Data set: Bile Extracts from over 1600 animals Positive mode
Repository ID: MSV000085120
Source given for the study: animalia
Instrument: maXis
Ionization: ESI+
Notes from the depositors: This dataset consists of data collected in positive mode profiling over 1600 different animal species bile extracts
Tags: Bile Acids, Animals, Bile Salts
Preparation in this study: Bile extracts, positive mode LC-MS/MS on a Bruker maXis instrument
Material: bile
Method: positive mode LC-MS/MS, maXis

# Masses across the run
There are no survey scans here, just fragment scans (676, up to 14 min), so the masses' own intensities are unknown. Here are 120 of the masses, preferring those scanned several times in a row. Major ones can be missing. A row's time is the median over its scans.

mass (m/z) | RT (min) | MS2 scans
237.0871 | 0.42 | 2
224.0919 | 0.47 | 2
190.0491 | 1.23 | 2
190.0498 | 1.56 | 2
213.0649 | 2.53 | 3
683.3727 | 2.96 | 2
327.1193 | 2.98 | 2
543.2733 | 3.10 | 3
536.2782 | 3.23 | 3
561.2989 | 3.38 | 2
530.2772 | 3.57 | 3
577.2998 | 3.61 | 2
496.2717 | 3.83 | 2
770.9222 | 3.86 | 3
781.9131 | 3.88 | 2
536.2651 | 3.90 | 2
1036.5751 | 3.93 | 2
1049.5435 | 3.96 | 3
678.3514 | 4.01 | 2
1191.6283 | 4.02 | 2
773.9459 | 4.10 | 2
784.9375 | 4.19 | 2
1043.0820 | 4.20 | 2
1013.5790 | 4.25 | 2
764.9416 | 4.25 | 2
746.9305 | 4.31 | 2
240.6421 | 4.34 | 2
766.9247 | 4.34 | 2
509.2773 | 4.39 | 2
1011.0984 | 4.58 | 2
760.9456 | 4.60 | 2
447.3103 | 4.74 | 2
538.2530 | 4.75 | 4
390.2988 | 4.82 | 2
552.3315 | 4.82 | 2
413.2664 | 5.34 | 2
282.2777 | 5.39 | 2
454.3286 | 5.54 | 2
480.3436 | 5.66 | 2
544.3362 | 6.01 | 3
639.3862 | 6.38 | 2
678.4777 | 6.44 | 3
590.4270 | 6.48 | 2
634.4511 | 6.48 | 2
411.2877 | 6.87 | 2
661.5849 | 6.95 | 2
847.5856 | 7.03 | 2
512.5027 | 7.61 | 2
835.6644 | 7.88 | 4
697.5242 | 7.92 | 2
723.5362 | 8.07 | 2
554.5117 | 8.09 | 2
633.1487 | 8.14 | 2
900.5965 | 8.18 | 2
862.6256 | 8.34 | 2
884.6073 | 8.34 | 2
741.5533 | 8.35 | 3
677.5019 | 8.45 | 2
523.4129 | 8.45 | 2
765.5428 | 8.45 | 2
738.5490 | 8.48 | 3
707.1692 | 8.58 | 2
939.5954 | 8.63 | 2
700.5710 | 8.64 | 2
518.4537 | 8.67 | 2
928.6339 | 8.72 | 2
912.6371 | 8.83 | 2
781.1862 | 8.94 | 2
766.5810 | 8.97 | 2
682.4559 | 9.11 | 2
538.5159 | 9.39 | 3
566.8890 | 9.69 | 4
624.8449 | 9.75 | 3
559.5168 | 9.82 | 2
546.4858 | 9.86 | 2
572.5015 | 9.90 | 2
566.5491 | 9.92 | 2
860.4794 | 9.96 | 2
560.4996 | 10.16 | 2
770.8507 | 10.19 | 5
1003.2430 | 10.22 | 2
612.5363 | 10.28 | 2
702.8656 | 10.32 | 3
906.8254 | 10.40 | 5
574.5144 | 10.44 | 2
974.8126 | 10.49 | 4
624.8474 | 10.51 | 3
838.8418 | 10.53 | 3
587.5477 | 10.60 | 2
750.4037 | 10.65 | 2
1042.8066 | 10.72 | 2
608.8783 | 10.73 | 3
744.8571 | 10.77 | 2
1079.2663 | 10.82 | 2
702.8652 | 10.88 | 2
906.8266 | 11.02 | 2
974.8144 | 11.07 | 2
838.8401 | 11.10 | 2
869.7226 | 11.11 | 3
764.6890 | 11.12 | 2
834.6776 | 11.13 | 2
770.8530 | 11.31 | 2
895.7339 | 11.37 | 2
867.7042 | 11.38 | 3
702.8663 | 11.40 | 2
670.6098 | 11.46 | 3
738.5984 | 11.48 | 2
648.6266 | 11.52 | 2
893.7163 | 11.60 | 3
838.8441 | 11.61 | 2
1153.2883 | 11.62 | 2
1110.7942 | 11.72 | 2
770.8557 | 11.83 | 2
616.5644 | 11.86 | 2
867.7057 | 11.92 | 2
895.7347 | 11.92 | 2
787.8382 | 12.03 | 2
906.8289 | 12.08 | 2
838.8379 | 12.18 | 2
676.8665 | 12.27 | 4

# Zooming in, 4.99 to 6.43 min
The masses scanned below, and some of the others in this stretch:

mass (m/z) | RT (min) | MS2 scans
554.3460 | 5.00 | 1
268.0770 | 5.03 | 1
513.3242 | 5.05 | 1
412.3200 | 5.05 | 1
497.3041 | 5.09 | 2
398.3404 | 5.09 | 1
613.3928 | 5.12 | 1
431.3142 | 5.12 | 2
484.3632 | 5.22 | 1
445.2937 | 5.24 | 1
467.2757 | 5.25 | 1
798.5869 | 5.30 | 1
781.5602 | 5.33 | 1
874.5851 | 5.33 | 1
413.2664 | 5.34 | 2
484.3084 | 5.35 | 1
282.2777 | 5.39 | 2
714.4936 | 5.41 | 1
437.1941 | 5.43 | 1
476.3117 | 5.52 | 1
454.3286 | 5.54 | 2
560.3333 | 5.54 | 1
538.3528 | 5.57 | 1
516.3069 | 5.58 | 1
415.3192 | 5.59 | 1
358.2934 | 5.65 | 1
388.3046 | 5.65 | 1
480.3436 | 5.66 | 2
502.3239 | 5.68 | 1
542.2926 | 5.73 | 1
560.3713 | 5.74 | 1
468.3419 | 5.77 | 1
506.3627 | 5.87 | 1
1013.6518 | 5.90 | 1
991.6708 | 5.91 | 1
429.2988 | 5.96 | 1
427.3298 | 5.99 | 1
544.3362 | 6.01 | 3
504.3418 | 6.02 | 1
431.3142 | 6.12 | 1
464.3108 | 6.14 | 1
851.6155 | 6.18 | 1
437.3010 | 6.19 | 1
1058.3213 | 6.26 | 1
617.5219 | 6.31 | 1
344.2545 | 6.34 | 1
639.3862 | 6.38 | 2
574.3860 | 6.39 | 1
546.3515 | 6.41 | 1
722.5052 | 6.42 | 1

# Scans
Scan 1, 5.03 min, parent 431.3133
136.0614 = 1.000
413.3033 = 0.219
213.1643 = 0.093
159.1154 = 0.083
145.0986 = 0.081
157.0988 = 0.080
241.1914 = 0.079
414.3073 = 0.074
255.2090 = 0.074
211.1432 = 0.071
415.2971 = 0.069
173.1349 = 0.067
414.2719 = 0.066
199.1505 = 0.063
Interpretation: Ion formula C27H43O4+; adduct and structure open. Much of the strong signal is not assigned to this ion.

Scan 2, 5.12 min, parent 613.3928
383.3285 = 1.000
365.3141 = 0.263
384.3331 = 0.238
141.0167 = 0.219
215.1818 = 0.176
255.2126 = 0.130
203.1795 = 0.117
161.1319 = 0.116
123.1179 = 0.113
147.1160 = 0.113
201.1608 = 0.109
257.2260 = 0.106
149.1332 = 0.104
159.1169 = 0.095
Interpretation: Ion C33H57O10+, likely [M+H]+ of C33H56O10; structure open. Estimated probability 0.91. Class: Steroids and steroid derivatives. A better scan would help confirm this.
Ranked candidates for C33H56O10 [M+H]+:
  0.41 cholestane-3,7,12,25-tetrol-3-glucuronide, CC(CCCC(C)(C)O)C1CCC2C3C(O)CC4CC(OC5OC(C(=O)O)C(O)C(O)C5O)CCC4(C)C3CC(O)C12C
  0.05 CC(C)CC(CC(C)C1CCC2C3C(O)CC4CC(O)CCC4(C)C3CC(O)C12C)OC1OC(C(=O)O)C(O)C(O)C1O
  0.54 none of these
Annotated peaks:
  383.3285: C27H43O+
  257.2260: C19H29+
  203.1795: C15H23+
  161.1319: C12H17+
  159.1169: C12H15+
  147.1160: C11H15+
  141.0167: C6H5O4+

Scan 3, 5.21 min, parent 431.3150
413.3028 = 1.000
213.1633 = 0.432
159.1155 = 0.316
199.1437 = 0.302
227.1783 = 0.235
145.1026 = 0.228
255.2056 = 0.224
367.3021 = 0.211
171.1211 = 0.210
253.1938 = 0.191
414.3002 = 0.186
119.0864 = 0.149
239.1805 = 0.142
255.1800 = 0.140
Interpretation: Ion formula C27H43O4+; adduct and structure open. Estimated probability 0.97. Class: Steroids and steroid derivatives. A better scan would help confirm this.
Ranked candidates for C27H46O6 [M+H-2H2O]+:
  0.06 CC(CCCC(C)(O)C(=O)O)C1CCC2C3C(O)CC4CC(O)CCC4(C)C3CC(O)C12C
  0.04 CC(CCC(O)C(C)C(=O)O)C1C(O)CC2C3C(O)CC4CC(O)CCC4(C)C3CCC21C
  0.90 none of these
Annotated peaks:
  413.3028: C27H41O3+ (H2O lost)
  253.1938: C19H25+ (C8H18O4 lost)
  227.1783: C17H23+
  213.1633: C16H21+
  159.1155: C12H15+

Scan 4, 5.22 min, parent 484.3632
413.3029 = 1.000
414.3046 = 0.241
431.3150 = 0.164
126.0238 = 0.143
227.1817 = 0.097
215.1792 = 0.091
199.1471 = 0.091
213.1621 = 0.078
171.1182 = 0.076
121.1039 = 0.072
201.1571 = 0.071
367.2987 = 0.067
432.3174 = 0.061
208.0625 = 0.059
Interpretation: Ion C27H50NO6+, likely [M+NH4]+ of C27H46O6; structure open. Estimated probability 0.91. Class: Steroids and steroid derivatives. A better scan would help confirm this.
Ranked candidates for C27H46O6 [M+NH4]+:
  0.24 CC(CCC(O)C(C)C(=O)O)C1CCC2C3C(O)CC4CC(O)CCC4(C)C3CC(O)C12C
  0.10 CC(CCCC(CO)C(=O)O)C1CCC2C3C(O)CC4CC(O)CCC4(C)C3CC(O)C12C
  0.07 CC(CCCC(C)(O)C(=O)O)C1CCC2C3C(O)CC4CC(O)CCC4(C)C3CC(O)C12C
  0.05 CC(CCC(O)C(C)C(=O)O)C1C(O)CC2C3C(O)CC4CC(O)CCC4(C)C3CCC21C
  0.04 CCC1C(O)C2C(CC(O)C3(C)C(C(C)CC(CO)C(=O)O)CCC23)C2(C)CCC(O)CC12
  0.50 none of these
Annotated peaks:
  431.3150: C27H43O4+ (2 H2O + NH3 lost)
  413.3029: C27H41O3+
  367.2987: C26H39O+
  215.1792: C16H23+
  213.1621: C16H21+
  199.1471: C15H19+

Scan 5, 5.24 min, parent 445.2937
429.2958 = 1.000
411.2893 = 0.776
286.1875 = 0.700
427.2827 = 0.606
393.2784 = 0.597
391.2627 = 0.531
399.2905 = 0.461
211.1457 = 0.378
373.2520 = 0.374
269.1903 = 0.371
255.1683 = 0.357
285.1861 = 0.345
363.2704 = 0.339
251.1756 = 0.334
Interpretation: Ion formula probably C27H41O5+.

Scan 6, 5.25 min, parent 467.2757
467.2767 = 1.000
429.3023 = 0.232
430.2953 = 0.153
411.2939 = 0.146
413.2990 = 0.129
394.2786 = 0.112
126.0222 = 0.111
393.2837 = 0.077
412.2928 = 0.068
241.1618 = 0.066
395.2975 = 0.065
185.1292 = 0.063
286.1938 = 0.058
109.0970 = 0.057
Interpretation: Ion formula probably C27H40NaO5+. This ion alone may not settle the call.

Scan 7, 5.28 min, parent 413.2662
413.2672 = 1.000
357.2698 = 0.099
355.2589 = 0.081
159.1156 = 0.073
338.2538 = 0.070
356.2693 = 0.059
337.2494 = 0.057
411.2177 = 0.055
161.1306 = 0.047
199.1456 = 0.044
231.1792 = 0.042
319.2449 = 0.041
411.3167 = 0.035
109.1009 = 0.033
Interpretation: Ion C24H38NaO4+, likely [M+Na]+ of C24H38O4; structure open. Estimated probability 0.84. Class: Steroids and steroid derivatives.
Annotated peaks:
  413.2672: C24H38NaO4+ (precursor)
  355.2589: C22H36NaO2+ (C2H2O2 lost)
  159.1156: C12H15+
  109.1009: C8H13+

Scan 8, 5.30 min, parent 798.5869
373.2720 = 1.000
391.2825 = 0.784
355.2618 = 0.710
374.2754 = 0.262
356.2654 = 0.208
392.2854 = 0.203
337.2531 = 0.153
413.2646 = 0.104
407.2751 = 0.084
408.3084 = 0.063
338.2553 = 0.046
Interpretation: Ion formula C48H80NO8+; adduct and structure open. This ion alone may not settle the call. Estimated probability 0.98.
Annotated peaks:
  413.2646: C26H37O4+
  408.3084: C24H42NO4+
  407.2751: C24H39O5+
  391.2825: C24H39O4+
  373.2720: C24H37O3+
  355.2618: C24H35O2+
  337.2531: C24H33O+

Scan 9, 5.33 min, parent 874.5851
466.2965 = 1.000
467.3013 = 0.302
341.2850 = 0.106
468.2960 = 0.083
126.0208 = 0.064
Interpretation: Ion C50H84NO9S+, likely [M+H]+ of C50H83NO9S; structure open. Estimated probability 0.75. Class: Steroids and steroid derivatives.
Annotated peaks:
  126.0208: C2H8NO3S+

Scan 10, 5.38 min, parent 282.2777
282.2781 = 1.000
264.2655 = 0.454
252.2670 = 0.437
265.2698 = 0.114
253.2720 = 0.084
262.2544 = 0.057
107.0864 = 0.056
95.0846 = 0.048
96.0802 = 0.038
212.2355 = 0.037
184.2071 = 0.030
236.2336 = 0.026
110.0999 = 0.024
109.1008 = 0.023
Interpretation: Ion formula C18H36NO+; adduct and structure open. A better scan would help confirm this.

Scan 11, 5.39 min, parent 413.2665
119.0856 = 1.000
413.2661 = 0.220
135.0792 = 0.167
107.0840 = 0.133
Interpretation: [M+Na]+ of C24H38O4; a weak lead is 7alpha-hydroxy-3-oxo-5beta-cholan-24-oate, CC(CCC(=O)O)C1CCC2C3C(O)CC4CC(=O)CCC4(C)C3CCC12C or something close to it. Estimated probability 0.53.
Ranked candidates for C24H38O4 [M+Na]+:
  0.25 7alpha-hydroxy-3-oxo-5beta-cholan-24-oate, CC(CCC(=O)O)C1CCC2C3C(O)CC4CC(=O)CCC4(C)C3CCC12C
  0.17 CC(CCC(=O)O)C1CCC2C3CC(=O)C4CC(O)CCC4(C)C3CCC12C
  0.13 Apocholic acid, CC(CCC(=O)O)C1CCC2=C3CCC4CC(O)CCC4(C)C3CC(O)C21C
  0.07 3beta-Hydroxy-11-oxo-5beta-cholan-24-oic Acid, CC(CCC(=O)O)C1CCC2C3CCC4CC(O)CCC4(C)C3C(=O)CC12C
  0.38 none of these
Annotated peaks:
  413.2661: C24H38NaO4+ (precursor)
  135.0792: C9H11O+
  119.0856: C9H11+
  107.0840: C8H11+

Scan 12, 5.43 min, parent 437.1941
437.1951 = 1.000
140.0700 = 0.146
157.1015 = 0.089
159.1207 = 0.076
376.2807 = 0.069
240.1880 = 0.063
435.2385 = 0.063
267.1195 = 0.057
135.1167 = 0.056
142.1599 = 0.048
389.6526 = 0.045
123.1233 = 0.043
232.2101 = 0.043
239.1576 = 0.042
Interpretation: Ion formula probably C24H30NaO6+. A better scan would help confirm this.

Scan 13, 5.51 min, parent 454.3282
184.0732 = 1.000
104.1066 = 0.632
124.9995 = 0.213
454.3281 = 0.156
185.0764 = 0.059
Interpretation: Likely the lipid LPC O-14:0 (C22H48NO6P, [M+H]+). Estimated probability 0.80.
Annotated peaks:
  454.3281: C22H49NO6P+ (precursor)
  184.0732: C5H15NO4P+
  124.9995: C2H6O4P+
  104.1066: C5H14NO+

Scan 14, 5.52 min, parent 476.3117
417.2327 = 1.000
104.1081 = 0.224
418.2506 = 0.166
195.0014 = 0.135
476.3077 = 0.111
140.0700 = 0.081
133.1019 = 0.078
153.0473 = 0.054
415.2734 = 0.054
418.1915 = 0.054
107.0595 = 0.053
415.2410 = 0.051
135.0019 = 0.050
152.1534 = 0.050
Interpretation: Comes out with scan 13, and together they fit one molecule, C22H48NO6P, as [M+H]+ there and [M+Na]+ here. So this ion is probably C22H48NNaO6P+.

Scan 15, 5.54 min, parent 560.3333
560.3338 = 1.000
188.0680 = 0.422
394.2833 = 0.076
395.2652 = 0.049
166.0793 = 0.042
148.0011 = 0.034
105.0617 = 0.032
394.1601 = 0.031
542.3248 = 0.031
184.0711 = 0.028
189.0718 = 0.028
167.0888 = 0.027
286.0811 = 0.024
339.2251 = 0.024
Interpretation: Tentatively 7-oxophenylalaninolithocholic acid, CC(CCC(=O)NC(Cc1ccccc1)C(=O)O)C1CCC2C3C(=O)CC4CC(O)CCC4(C)C3CCC12C (C33H47NO5, [M+Na]+). Estimated probability 0.60. Class: Steroids and steroid derivatives. This ion alone may not settle the call.
Annotated peaks:
  560.3338: C33H47NNaO5+ (precursor)
  542.3248: C33H45NNaO4+ (H2O lost)
  394.1601: C21H25NNaO5+ (C12H22 lost)
  286.0811: C17H13NNaO2+
  188.0680: C9H11NNaO2+
  148.0011: C5H3NNaO3+

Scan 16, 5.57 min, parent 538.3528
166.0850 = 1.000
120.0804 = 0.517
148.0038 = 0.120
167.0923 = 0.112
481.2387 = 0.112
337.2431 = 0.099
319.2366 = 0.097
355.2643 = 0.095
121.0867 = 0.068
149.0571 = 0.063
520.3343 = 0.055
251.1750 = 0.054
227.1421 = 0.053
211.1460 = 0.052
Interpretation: Comes out with scan 15, and the two masses fit one molecule, C33H47NO5, as [M+Na]+ there and [M+H]+ here. Tentatively 7-oxophenylalaninolithocholic acid, CC(CCC(=O)NC(Cc1ccccc1)C(=O)O)C1CCC2C3C(=O)CC4CC(O)CCC4(C)C3CCC12C (C33H47NO5, [M+H]+). Estimated probability 0.66. Class: Steroids and steroid derivatives.
Ranked candidates for C33H47NO5 [M+H]+:
  0.66 7-oxophenylalaninolithocholic acid, CC(CCC(=O)NC(Cc1ccccc1)C(=O)O)C1CCC2C3C(=O)CC4CC(O)CCC4(C)C3CCC12C
  0.34 none of these
Annotated peaks:
  355.2643: C24H35O2+ (C9H13NO3 lost)
  227.1421: C16H19O+
  211.1460: C16H19+
  166.0850: C9H12NO2+
  120.0804: C8H10N+

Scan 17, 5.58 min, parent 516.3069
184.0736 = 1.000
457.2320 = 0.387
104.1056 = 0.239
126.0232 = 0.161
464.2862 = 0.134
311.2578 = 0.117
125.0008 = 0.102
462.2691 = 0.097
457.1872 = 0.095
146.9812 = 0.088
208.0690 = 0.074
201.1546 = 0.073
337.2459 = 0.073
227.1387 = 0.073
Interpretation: A weak lead: LPC 18:4, C26H46NO7P, [M+H]+. Estimated probability 0.56.
Annotated peaks:
  457.2320: C23H38O7P+ (C3H9N lost)
  311.2578: C19H35O3+
  227.1387: C9H24O4P+
  184.0736: C5H15NO4P+
  104.1056: C5H14NO+

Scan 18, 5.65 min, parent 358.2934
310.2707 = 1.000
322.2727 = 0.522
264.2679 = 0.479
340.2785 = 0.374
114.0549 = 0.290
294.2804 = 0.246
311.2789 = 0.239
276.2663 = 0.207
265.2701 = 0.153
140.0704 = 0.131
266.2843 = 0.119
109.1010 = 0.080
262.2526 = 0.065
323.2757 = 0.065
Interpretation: Ion formula C20H40NO4+; adduct and structure open. Estimated probability 0.97.
Annotated peaks:
  322.2727: C20H36NO2+ (2 H2O lost)
  276.2663: C19H34N+
  266.2843: C18H36N+ (C2H4O4 lost)
  264.2679: C18H34N+ (C2H6O4 lost)
  262.2526: C18H32N+
  140.0704: C7H10NO2+
  114.0549: C5H8NO2+
  109.1010: C8H13+

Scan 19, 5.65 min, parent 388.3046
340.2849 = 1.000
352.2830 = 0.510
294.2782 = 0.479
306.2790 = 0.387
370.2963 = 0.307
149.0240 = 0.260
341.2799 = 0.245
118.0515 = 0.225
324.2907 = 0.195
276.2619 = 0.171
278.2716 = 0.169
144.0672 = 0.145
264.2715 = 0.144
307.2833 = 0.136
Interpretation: Ion C21H42NO5+, likely [M+H]+ of C21H41NO5; structure open. Estimated probability 0.74.
Ranked candidates for C21H41NO5 [M+H]+:
  0.40 Mycestericin F, CCCCCCC(=O)CCCCCCCCCCC(O)C(N)(CO)C(=O)O
  0.12 2-amino-3,4-dihydroxy-2-(hydroxymethyl)icos-6-enoic acid, CCCCCCCCCCCCCC=CCC(O)C(O)C(N)(CO)C(=O)O
  0.48 none of these
Annotated peaks:
  370.2963: C21H40NO4+ (H2O lost)
  352.2830: C21H38NO3+ (2 H2O lost)
  340.2849: C20H38NO3+ (CH4O2 lost)
  324.2907: C20H38NO2+ (CH2O2 + H2O lost)
  306.2790: C20H36NO+
  294.2782: C19H36NO+ (C2H6O4 lost)

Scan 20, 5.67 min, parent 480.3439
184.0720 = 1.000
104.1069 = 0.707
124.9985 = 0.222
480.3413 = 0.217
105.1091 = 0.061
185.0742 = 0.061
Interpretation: Ion C24H51NO6P+, likely [M+H]+ of C24H50NO6P; structure open. Estimated probability 0.98. Class: Glycerophospholipids.
Annotated peaks:
  480.3413: C24H51NO6P+ (precursor)
  184.0720: C5H15NO4P+
  124.9985: C2H6O4P+
  104.1069: C5H14NO+

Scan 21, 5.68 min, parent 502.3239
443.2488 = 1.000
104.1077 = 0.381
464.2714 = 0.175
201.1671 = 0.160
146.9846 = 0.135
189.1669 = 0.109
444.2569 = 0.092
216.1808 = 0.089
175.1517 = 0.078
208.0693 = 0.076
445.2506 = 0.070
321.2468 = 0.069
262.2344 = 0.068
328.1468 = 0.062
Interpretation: Appears at about the same time as scan 20, and together they fit one molecule, C24H50NO6P, as [M+H]+ there and [M+Na]+ here. A weak lead: LPC O-16:1, C24H50NO6P, [M+Na]+. Estimated probability 0.59.
Annotated peaks:
  443.2488: C21H41NaO6P+ (C3H9N lost)
  208.0693: C5H16NNaO4P+
  146.9846: C4H4O4P+
  104.1077: C5H14NO+

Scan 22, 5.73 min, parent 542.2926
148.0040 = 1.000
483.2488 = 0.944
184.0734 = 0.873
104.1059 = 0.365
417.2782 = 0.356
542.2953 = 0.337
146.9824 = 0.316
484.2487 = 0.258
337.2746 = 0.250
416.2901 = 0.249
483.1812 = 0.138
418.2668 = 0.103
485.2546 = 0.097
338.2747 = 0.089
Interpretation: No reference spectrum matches. No confident formula. Fragments with one fitting formula: 104.1059 C5H14NO+. Possible markers: 104.1059 (choline).

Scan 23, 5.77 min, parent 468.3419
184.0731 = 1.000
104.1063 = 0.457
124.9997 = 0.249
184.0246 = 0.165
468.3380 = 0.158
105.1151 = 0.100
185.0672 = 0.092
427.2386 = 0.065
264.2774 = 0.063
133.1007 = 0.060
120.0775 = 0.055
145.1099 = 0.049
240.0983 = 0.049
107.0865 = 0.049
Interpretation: A weak lead: LPC O-15:0, C23H50NO6P, [M+H]+. Estimated probability 0.59.
Annotated peaks:
  468.3380: C23H51NO6P+ (precursor)
  240.0983: C8H19NO5P+
  184.0731: C5H15NO4P+
  133.1007: C10H13+
  124.9997: C2H6O4P+
  104.1063: C5H14NO+

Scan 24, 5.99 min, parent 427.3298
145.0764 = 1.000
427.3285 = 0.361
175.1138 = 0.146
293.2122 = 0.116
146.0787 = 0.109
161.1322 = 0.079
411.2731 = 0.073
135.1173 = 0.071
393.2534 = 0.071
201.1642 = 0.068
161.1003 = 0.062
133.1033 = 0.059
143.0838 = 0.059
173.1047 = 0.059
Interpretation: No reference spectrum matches. No confident formula. Fragments with one fitting formula: 161.1322 C12H17+, 135.1173 C10H15+.

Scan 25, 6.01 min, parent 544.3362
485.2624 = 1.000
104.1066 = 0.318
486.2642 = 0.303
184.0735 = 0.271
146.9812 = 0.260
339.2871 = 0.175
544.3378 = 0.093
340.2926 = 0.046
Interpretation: Ion C26H52NNaO7P+, likely [M+Na]+ of C26H52NO7P; structure open. Estimated probability 1.00. Class: Glycerophospholipids.
Annotated peaks:
  544.3378: C26H52NNaO7P+ (precursor)
  485.2624: C23H43NaO7P+ (C3H9N lost)
  146.9812: C2H5NaO4P+
  104.1066: C5H14NO+

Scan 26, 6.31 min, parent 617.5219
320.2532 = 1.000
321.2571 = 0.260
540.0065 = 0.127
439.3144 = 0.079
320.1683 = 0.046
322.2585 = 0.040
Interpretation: Ion formula C36H70N2NaO4+; adduct and structure open. Estimated probability 0.96.
Annotated peaks:
  320.2532: C18H35NNaO2+

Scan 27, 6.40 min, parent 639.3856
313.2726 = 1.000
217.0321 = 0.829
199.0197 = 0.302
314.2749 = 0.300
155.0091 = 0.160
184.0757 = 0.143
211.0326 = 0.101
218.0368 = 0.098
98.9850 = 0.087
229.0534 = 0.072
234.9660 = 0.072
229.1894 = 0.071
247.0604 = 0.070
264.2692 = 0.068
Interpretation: Ion formula C36H56NaO8+; adduct and structure open. Estimated probability 0.91.
Annotated peaks:
  313.2726: C19H37O3+
  247.0604: C13H11O5+
  199.0197: C6H8NaO6+

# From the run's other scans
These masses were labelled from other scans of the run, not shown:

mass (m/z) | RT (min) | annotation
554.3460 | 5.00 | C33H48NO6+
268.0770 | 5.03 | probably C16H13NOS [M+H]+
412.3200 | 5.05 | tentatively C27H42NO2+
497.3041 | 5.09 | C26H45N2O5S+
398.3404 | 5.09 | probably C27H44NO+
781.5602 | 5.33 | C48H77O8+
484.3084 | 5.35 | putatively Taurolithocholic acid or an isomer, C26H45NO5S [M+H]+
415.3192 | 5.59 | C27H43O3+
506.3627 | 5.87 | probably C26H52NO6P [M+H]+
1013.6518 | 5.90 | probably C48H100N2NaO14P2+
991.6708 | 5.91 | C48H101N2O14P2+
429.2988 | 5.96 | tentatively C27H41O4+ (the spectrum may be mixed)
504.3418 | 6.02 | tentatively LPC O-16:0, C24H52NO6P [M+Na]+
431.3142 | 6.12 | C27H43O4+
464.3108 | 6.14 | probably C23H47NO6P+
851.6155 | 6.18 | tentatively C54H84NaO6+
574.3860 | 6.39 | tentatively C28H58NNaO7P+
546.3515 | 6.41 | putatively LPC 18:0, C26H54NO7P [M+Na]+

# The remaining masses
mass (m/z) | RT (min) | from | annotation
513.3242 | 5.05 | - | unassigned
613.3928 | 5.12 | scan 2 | probably C33H56O10 [M+H]+
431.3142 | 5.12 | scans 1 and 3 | probably C27H43O4+ (the spectrum may be mixed)
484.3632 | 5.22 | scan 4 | probably C27H46O6 [M+NH4]+
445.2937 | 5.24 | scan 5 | tentatively C27H41O5+
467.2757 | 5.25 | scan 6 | tentatively C27H40NaO5+
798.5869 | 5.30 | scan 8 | probably C48H80NO8+
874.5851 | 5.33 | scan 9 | probably C50H83NO9S [M+H]+
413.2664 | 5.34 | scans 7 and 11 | tentatively 7alpha-hydroxy-3-oxo-5beta-cholan-24-oate or an isomer, C24H38O4 [M+Na]+
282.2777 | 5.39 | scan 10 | probably C18H36NO+
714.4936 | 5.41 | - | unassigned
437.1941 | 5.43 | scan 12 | tentatively C24H30NaO6+
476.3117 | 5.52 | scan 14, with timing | probably [M+Na]+ of the molecule that gives 454.3286 (likely LPC O-14:0)
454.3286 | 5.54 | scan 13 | likely LPC O-14:0, C22H48NO6P [M+H]+
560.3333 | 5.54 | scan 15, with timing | probably [M+Na]+ of the molecule that gives 538.3528 (tentatively 7-oxophenylalaninolithocholic acid)
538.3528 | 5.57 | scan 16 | tentatively 7-oxophenylalaninolithocholic acid, C33H47NO5 [M+H]+
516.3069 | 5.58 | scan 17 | tentatively LPC 18:4, C26H46NO7P [M+H]+
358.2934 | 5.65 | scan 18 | C20H40NO4+
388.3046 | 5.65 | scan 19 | probably C21H41NO5 [M+H]+
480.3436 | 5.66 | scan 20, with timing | probably [M+H]+ of the molecule that gives 502.3239 (tentatively LPC O-16:1)
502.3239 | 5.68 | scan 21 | tentatively LPC O-16:1, C24H50NO6P [M+Na]+
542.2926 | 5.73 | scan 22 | unassigned
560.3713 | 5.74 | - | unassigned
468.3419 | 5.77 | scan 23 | tentatively LPC O-15:0, C23H50NO6P [M+H]+
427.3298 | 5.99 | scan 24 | unassigned
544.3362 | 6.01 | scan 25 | probably C26H52NO7P [M+Na]+
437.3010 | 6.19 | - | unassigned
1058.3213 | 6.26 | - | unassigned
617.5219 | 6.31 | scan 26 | C36H70N2NaO4+
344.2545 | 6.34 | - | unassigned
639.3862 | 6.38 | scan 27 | C36H56NaO8+
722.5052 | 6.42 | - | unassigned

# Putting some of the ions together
- At 5.54 min, 2 masses probably come from one molecule, likely LPC O-14:0 (C22H48NO6P): 454.3286 [M+H]+ and 476.3117 [M+Na]+.
- At 5.57 min, 2 masses probably come from one molecule, tentatively 7-oxophenylalaninolithocholic acid (C33H47NO5): 538.3528 [M+H]+ and 560.3333 [M+Na]+.
- At 5.68 min, 2 masses probably come from one molecule, tentatively LPC O-16:1 (C24H50NO6P): 502.3239 [M+Na]+ and 480.3436 [M+H]+.